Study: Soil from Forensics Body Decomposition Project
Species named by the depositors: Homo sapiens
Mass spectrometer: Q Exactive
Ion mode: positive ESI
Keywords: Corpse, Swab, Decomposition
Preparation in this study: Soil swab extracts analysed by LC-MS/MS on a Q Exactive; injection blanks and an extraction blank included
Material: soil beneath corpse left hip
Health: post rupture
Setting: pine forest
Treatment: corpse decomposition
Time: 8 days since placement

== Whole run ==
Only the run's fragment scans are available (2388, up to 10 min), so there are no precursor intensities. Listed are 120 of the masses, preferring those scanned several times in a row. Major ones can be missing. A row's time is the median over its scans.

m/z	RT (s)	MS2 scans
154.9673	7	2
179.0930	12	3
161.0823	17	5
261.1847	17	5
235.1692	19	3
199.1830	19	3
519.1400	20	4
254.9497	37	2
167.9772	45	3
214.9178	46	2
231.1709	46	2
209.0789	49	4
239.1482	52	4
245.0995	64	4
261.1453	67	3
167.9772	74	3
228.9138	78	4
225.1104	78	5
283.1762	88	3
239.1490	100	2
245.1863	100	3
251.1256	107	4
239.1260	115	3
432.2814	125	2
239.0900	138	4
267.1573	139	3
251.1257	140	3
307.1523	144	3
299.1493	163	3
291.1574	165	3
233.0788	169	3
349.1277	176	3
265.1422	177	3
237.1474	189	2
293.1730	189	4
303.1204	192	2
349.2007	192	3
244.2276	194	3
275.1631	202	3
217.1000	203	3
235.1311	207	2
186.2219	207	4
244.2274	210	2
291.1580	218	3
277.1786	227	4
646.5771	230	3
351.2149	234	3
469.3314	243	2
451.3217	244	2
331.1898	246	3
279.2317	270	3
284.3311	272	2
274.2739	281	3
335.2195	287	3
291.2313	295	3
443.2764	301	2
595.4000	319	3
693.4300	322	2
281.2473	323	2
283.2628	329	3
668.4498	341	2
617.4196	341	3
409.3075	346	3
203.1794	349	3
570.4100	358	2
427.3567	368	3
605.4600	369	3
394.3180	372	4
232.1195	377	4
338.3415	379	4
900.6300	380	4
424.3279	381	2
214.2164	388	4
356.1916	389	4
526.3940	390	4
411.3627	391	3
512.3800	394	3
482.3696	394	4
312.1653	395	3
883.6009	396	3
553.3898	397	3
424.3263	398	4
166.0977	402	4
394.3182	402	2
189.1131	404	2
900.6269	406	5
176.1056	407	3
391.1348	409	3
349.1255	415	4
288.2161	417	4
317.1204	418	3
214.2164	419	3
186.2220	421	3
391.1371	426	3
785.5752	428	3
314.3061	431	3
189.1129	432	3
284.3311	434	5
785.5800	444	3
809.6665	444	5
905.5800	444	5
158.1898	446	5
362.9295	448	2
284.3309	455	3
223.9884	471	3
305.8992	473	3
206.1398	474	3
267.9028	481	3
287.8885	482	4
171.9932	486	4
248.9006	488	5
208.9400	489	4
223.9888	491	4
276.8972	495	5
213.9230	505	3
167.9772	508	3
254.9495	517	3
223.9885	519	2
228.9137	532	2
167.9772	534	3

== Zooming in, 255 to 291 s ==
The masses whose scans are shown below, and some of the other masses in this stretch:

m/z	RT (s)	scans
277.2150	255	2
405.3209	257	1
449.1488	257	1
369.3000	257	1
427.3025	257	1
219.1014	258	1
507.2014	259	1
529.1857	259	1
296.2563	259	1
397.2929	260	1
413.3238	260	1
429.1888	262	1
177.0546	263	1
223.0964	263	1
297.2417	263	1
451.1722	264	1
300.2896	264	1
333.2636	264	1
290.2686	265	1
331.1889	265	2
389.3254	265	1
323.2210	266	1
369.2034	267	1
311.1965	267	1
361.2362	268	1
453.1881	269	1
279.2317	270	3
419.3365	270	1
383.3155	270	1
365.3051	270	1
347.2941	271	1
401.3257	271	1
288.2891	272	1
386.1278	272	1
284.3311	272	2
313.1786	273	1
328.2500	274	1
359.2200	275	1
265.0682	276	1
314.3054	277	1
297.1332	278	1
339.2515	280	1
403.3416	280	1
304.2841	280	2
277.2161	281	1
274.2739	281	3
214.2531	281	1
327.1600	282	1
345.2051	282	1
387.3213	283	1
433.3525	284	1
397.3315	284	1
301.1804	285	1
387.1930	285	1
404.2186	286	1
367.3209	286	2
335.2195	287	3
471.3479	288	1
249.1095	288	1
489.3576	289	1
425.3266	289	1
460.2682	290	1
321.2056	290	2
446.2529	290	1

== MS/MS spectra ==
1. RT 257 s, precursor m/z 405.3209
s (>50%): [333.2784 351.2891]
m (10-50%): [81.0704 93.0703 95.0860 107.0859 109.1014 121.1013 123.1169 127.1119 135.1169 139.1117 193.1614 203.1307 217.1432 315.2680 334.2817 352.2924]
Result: Peaks explained: 351.2891 C22H39O3+, 333.2784 C22H37O2+, 135.1169 C10H15+, 95.0860 C7H11+, 93.0703 C7H9+, 81.0704 C6H9+. C22H45O6+; most likely C22H44O6 as [M+H]+. No structure assigned. (p = 0.99). Likely class: Fatty Acyls.
Chance of each structure for C22H44O6 [M+H]+:
CCCCCCCC(O)C(O)CCC(O)C(O)CCCCCCCCC(=O)O (in silico) (0.07)
3,5,10,14,15-pentahydroxy-12,16-dimethylicosan-2-one, CCCCC(C)C(O)C(O)CC(C)CC(O)CCCCC(O)CC(O)C(C)=O (0.07)
9,10,12,13-tetrahydroxydocosanoic acid, CCCCCCCCCC(O)C(O)CC(O)C(O)CCCCCCCC(=O)O (0.07)
something else (0.79)

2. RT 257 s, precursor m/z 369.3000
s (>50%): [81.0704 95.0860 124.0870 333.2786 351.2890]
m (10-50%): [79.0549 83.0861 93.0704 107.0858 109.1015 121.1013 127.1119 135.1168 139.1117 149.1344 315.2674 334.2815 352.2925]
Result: Appears at about the same time as scan 1, and together they fit one molecule, C22H44O6, as [M+H]+ there and [M+H-2H2O]+ here. Going by this scan only: Losses from the precursor: H2O to 351.2890, 2 H2O to 333.2786. Fragments: 351.2890 C22H39O3+, 333.2786 C22H37O2+, 81.0704 C6H9+. A weak lead: FA 22:2;O2, C22H40O4, [M+H]+. (p = 0.53)

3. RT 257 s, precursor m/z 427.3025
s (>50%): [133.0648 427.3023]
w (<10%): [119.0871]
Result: Comes out with scan 1, and together they fit one molecule, C22H44O6, as [M+H]+ there and [M+Na]+ here. The ion is then C22H44NaO6+.

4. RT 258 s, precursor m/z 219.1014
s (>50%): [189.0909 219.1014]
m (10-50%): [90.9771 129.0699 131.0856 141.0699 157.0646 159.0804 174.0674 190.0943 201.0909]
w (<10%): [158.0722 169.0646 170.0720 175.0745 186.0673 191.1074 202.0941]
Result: Fragment formulas: 201.0909 C13H13O2+, 189.0909 C12H13O2+, 159.0804 C11H11O+. Ion formula C13H15O3+; adduct and structure open. (p = 1.00)

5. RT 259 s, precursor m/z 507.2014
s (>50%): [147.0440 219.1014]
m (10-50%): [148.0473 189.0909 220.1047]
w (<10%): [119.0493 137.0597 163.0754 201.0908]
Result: Neutral formula C29H30O8 ([M+H]+); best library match Lariciresinol p-coumarate, SMILES COc1cc(CC2COC(c3ccc(O)c(OC)c3)C2COC(=O)C=Cc2ccc(O)cc2)ccc1O. Belongs to Lignans, neolignans and related compounds > Furanoid lignans.

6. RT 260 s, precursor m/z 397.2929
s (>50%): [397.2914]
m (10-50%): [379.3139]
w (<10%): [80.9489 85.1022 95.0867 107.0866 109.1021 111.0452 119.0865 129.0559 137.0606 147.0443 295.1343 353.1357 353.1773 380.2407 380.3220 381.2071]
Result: Small ions: 137.0606 C8H9O2+, 119.0865 C9H11+, 109.1021 C8H13+, 107.0866 C8H11+. No formula scored well. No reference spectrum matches.

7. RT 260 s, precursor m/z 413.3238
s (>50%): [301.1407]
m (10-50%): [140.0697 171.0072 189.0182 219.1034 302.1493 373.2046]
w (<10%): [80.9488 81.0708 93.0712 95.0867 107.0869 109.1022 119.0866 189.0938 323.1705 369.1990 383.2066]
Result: Small ions: 119.0866 C9H11+, 109.1022 C8H13+, 81.0708 C6H9+. No formula scored well. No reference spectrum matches.

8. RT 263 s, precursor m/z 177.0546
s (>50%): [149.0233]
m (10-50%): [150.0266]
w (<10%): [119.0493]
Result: Fragment formulas: 149.0233 C8H5O3+, 119.0493 C8H7O+. Ion formula C10H9O3+; adduct and structure open. Possibly formed in the source. (p = 0.96)

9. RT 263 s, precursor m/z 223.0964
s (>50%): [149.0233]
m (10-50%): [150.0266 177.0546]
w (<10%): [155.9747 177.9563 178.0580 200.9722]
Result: Assigned product ions: 177.0546 C10H9O3+, 149.0233 C8H5O3+. C12H14O4, seen as [M+H]+; assigned to Diethyl phthalate, CCOC(=O)c1ccccc1C(=O)OCC. (p = 0.92). Likely class: Benzene and substituted derivatives.
Chance of each structure for C12H14O4 [M+H]+:
Diethyl phthalate, CCOC(=O)c1ccccc1C(=O)OCC (0.92)
something else (0.08)

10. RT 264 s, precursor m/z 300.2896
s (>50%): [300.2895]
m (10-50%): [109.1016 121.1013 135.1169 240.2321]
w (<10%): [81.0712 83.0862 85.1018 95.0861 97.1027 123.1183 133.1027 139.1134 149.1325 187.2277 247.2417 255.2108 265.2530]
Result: Assigned ions: 240.2321 C15H30NO+, 135.1169 C10H15+, 109.1016 C8H13+, 95.0861 C7H11+. Ion formula C18H38NO2+; adduct and structure open. (p = 1.00)

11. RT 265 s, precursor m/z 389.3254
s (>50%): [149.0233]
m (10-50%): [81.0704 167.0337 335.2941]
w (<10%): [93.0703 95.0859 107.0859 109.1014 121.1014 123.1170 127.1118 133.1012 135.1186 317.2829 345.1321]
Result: Losses from the precursor: 3 H2O to 335.2941. Small ions: 123.1170 C9H15+, 109.1014 C8H13+, 95.0859 C7H11+, 81.0704 C6H9+. No formula scored well. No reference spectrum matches.

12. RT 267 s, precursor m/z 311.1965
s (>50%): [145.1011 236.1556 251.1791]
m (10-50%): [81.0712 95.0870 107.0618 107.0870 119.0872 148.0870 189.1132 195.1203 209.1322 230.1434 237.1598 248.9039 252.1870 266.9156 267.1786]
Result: Small ions: 148.0870 C8H10N3+, 145.1011 C11H13+. No formula scored well. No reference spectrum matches.

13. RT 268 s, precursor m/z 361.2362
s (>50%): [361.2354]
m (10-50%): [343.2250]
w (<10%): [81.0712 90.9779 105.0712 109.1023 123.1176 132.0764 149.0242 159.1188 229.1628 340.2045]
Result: Best ion formula, uncertain: C20H34NaO4+. This ion alone may not settle the call.

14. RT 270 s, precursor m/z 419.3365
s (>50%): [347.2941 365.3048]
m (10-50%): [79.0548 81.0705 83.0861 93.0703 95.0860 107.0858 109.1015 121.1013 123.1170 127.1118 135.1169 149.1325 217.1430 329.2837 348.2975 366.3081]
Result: Ion formula C23H47O6+; adduct and structure open. This ion alone may not settle the call. (p = 0.90)

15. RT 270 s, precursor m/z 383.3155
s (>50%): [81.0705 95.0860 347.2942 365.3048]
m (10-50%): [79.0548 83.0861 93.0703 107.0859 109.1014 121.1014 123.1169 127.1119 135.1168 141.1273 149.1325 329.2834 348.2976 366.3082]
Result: Peaks explained: 365.3048 C23H41O3+, 347.2942 C23H39O2+, 95.0860 C7H11+. C23H43O4+; most likely C23H42O4 as [M+H]+. No structure assigned. (p = 0.88)

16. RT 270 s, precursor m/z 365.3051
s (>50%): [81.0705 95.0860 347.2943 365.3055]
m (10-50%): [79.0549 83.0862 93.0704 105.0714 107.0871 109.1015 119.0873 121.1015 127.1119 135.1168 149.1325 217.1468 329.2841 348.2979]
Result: Elutes with scan 15, and together they fit one molecule, C23H42O4, as [M+H]+ there and [M+H-H2O]+ here. The ion is then C23H41O3+.

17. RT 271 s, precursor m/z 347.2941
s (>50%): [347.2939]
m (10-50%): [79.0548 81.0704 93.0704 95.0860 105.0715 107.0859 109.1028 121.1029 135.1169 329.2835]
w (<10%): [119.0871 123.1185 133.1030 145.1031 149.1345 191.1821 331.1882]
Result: Appears at about the same time as scan 15, and together they fit one molecule, C23H42O4, as [M+H]+ there and [M+H-2H2O]+ here. The ion is then C23H39O2+.

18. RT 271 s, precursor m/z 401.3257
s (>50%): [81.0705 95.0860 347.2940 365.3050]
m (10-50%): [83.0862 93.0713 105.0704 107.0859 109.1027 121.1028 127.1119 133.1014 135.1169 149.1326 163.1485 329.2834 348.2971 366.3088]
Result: Fragment formulas: 365.3050 C23H41O3+, 347.2940 C23H39O2+. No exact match. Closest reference: 13,14-dihydro Prostaglandin F1-alpha, CCCCCC(O)CCC1C(O)CC(O)C1CCCCCCC(=O)O ([M+H]+ 359.2792), shifted by +42.0470 (+C3H6). (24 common, 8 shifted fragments) Formula C23H44O5, [M+H]+. The formula is firmer than the structure.

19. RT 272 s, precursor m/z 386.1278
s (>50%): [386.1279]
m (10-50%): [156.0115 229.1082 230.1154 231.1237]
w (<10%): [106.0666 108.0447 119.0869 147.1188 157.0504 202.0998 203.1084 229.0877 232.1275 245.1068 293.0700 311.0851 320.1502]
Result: Peaks explained: 231.1237 C12H15N4O+, 229.1082 C12H13N4O+. C18H20N5O3S+; most likely C18H19N5O3S as [M+H]+. No structure assigned. (p = 0.97). Likely class: Benzene and substituted derivatives.
Chance of each structure for C18H19N5O3S [M+H]+:
Nc1ccc(S(=O)(=O)Nc2nc3ccccc3nc2N2CCOCC2)cc1 (0.11)
something else (0.89)

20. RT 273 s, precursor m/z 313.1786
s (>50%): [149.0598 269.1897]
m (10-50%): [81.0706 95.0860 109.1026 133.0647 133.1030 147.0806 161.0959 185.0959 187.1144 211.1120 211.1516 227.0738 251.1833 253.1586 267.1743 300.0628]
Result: Losses from the precursor: CO2 to 269.1897, CH2O2 to 267.1743, C2H4O2 to 253.1586. Small ions: 95.0860 C7H11+, 81.0706 C6H9+. No formula scored well. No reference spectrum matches.

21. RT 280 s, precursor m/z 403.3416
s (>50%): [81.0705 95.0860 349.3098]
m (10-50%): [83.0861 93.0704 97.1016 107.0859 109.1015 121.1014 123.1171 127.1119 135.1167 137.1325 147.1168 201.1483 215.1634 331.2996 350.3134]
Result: Losses from the precursor: 3 H2O to 349.3098. Peaks explained: 349.3098 C23H41O2+, 331.2996 C23H39O+, 109.1015 C8H13+, 95.0860 C7H11+, 83.0861 C6H11+, 81.0705 C6H9+. C23H47O5+; most likely C23H46O5 as [M+H]+. No structure assigned. (p = 0.80)

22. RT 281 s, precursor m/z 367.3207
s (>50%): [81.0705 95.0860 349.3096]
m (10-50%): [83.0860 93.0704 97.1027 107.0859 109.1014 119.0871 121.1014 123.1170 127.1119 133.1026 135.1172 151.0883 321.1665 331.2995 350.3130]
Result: Fragments: 349.3096 C23H41O2+, 109.1014 C8H13+, 95.0860 C7H11+, 81.0705 C6H9+. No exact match. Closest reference: FA 20:2 ([M+H]+ 309.2788), shifted by +58.0419 (+C3H6O). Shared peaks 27, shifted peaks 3. Ion C23H43O3+, neutral C23H42O3. The link is tentative.

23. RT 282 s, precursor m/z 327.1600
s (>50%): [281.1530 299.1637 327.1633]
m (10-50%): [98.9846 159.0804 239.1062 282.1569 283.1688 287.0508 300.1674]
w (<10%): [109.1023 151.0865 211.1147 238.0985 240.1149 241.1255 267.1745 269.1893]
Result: Formula candidates: C20H23O4+, score 0.88. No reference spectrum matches.

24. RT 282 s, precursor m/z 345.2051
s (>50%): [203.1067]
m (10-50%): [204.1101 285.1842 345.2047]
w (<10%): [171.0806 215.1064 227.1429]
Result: Fragment formulas: 285.1842 C19H25O2+, 227.1429 C16H19O+, 203.1067 C13H15O2+. C21H29O4+; most likely C21H28O4 as [M+H]+. No structure assigned. (p = 0.96). Likely class: Prenol lipids.
Chance of each structure for C21H28O4 [M+H]+:
Methyl 15-hydroxy-7-oxodehydroabietate, COC(=O)C1(C)CCCC2(C)c3ccc(C(C)(C)O)cc3C(=O)CC12 (0.38)
COC(=O)C1(C)CCCC2(C)c3cc(OC)c(C(C)=O)cc3CCC12 (0.27)
COC(=O)C1(C)CCCC2(C)c3cc(O)c(C(C)C)cc3C(=O)CC12 (0.05)
something else (0.30)

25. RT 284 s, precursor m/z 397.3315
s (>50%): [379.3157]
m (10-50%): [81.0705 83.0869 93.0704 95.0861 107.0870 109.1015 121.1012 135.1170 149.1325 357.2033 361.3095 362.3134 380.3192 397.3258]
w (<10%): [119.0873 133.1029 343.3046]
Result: Fragment formulas: 361.3095 C24H41O2+, 95.0861 C7H11+. Ion formula C24H45O4+; adduct and structure open.

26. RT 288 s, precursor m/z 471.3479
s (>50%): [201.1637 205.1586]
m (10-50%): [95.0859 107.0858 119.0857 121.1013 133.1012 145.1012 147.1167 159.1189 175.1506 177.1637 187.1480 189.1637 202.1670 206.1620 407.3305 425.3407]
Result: Assigned ions: 407.3305 C29H43O+, 205.1586 C14H21O+, 201.1637 C15H21+, 187.1480 C14H19+. Ion formula C30H47O4+; adduct and structure open. (p = 1.00) Likely class: Prenol lipids.

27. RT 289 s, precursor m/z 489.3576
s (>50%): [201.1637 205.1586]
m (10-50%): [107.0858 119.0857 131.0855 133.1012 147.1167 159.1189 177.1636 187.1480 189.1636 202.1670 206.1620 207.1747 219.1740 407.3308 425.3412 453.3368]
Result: Putatively euscaphic acid (C30H48O5, [M+H]+): CC1CCC2(C(=O)O)CCC3(C)C(=CCC4C5(C)CC(O)C(O)C(C)(C)C5CCC43C)C2C1(C)O Could also be arjunic acid (CC1(C)CCC2(C(=O)O)CCC3(C)C(=CCC4C5(C)CC(O)C(O)C(C)(C)C5CCC43C)C2C1O). Class: Lipids and lipid-like molecules > Prenol lipids.

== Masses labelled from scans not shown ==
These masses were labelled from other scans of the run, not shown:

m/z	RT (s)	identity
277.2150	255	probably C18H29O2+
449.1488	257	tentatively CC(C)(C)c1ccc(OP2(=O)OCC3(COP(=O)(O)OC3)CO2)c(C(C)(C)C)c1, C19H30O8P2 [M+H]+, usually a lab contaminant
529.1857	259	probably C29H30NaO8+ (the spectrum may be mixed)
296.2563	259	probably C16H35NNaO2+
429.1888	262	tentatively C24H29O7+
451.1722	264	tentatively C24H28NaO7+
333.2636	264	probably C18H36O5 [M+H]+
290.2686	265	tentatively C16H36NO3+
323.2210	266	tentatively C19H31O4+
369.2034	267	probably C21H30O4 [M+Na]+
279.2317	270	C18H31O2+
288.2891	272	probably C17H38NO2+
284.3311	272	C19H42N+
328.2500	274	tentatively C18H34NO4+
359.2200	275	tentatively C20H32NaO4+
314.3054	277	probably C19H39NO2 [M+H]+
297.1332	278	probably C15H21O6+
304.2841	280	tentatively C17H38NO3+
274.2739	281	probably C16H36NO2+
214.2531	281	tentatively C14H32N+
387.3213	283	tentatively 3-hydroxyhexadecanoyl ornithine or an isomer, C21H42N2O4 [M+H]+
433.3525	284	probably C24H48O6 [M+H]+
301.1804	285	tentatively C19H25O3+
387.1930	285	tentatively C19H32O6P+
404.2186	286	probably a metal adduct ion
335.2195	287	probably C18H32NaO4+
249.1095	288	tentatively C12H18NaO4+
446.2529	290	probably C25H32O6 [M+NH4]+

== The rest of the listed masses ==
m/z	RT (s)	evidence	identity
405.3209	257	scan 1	probably C22H44O6 [M+H]+
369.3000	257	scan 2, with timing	tentatively FA 22:2;O2, C22H40O4 [M+H]+, though it may just be [M+H-2H2O]+ of the molecule that gives 405.3209 (C22H44O6)
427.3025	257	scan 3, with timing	probably [M+Na]+ of the molecule that gives 405.3209 (C22H44O6)
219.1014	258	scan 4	C13H15O3+
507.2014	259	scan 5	putatively Lariciresinol p-coumarate, C29H30O8 [M+H]+
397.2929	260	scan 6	unassigned
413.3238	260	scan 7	unassigned
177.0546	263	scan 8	C10H9O3+
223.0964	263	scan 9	Diethyl phthalate, C12H14O4 [M+H]+, usually a lab contaminant
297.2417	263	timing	probably [M+H-2H2O]+ of the molecule that gives 333.2636 (C18H36O5)
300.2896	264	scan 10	C18H38NO2+
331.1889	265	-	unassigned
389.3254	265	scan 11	unassigned
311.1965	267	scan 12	unassigned
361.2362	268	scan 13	tentatively C20H34NaO4+
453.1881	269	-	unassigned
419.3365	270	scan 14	probably C23H47O6+
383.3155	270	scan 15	probably C23H42O4 [M+H]+
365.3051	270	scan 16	C23H41O3+
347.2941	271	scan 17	probably C23H39O2+
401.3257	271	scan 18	probably C23H44O5 [M+H]+
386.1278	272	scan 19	probably C18H19N5O3S [M+H]+
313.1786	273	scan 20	unassigned
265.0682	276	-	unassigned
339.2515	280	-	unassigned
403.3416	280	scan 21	probably C23H46O5 [M+H]+
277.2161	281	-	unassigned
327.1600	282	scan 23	unassigned
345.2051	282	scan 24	probably C21H28O4 [M+H]+
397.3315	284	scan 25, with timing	probably [M+H-2H2O]+ of the molecule that gives 433.3525 (C24H48O6)
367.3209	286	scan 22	probably C23H42O3 [M+H]+
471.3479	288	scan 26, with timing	probably [M+H-H2O]+ of the molecule that gives 489.3576 (putatively euscaphic acid or an isomer)
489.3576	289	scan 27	putatively euscaphic acid or an isomer, C30H48O5 [M+H]+
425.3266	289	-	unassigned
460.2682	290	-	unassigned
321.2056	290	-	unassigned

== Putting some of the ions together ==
- At 257 s, 2 masses probably come from one molecule, C22H44O6: 405.3209 [M+H]+ and 427.3025 [M+Na]+.
- At 264 s, 2 masses probably come from one molecule, C18H36O5: 333.2636 [M+H]+ and 297.2417 [M+H-2H2O]+.
- At 284 s, 2 masses probably come from one molecule, C24H48O6: 433.3525 [M+H]+ and 397.3315 [M+H-2H2O]+.
- At 289 s, 2 masses probably come from one molecule, putatively euscaphic acid or an isomer (C30H48O5): 489.3576 [M+H]+ and 471.3479 [M+H-H2O]+.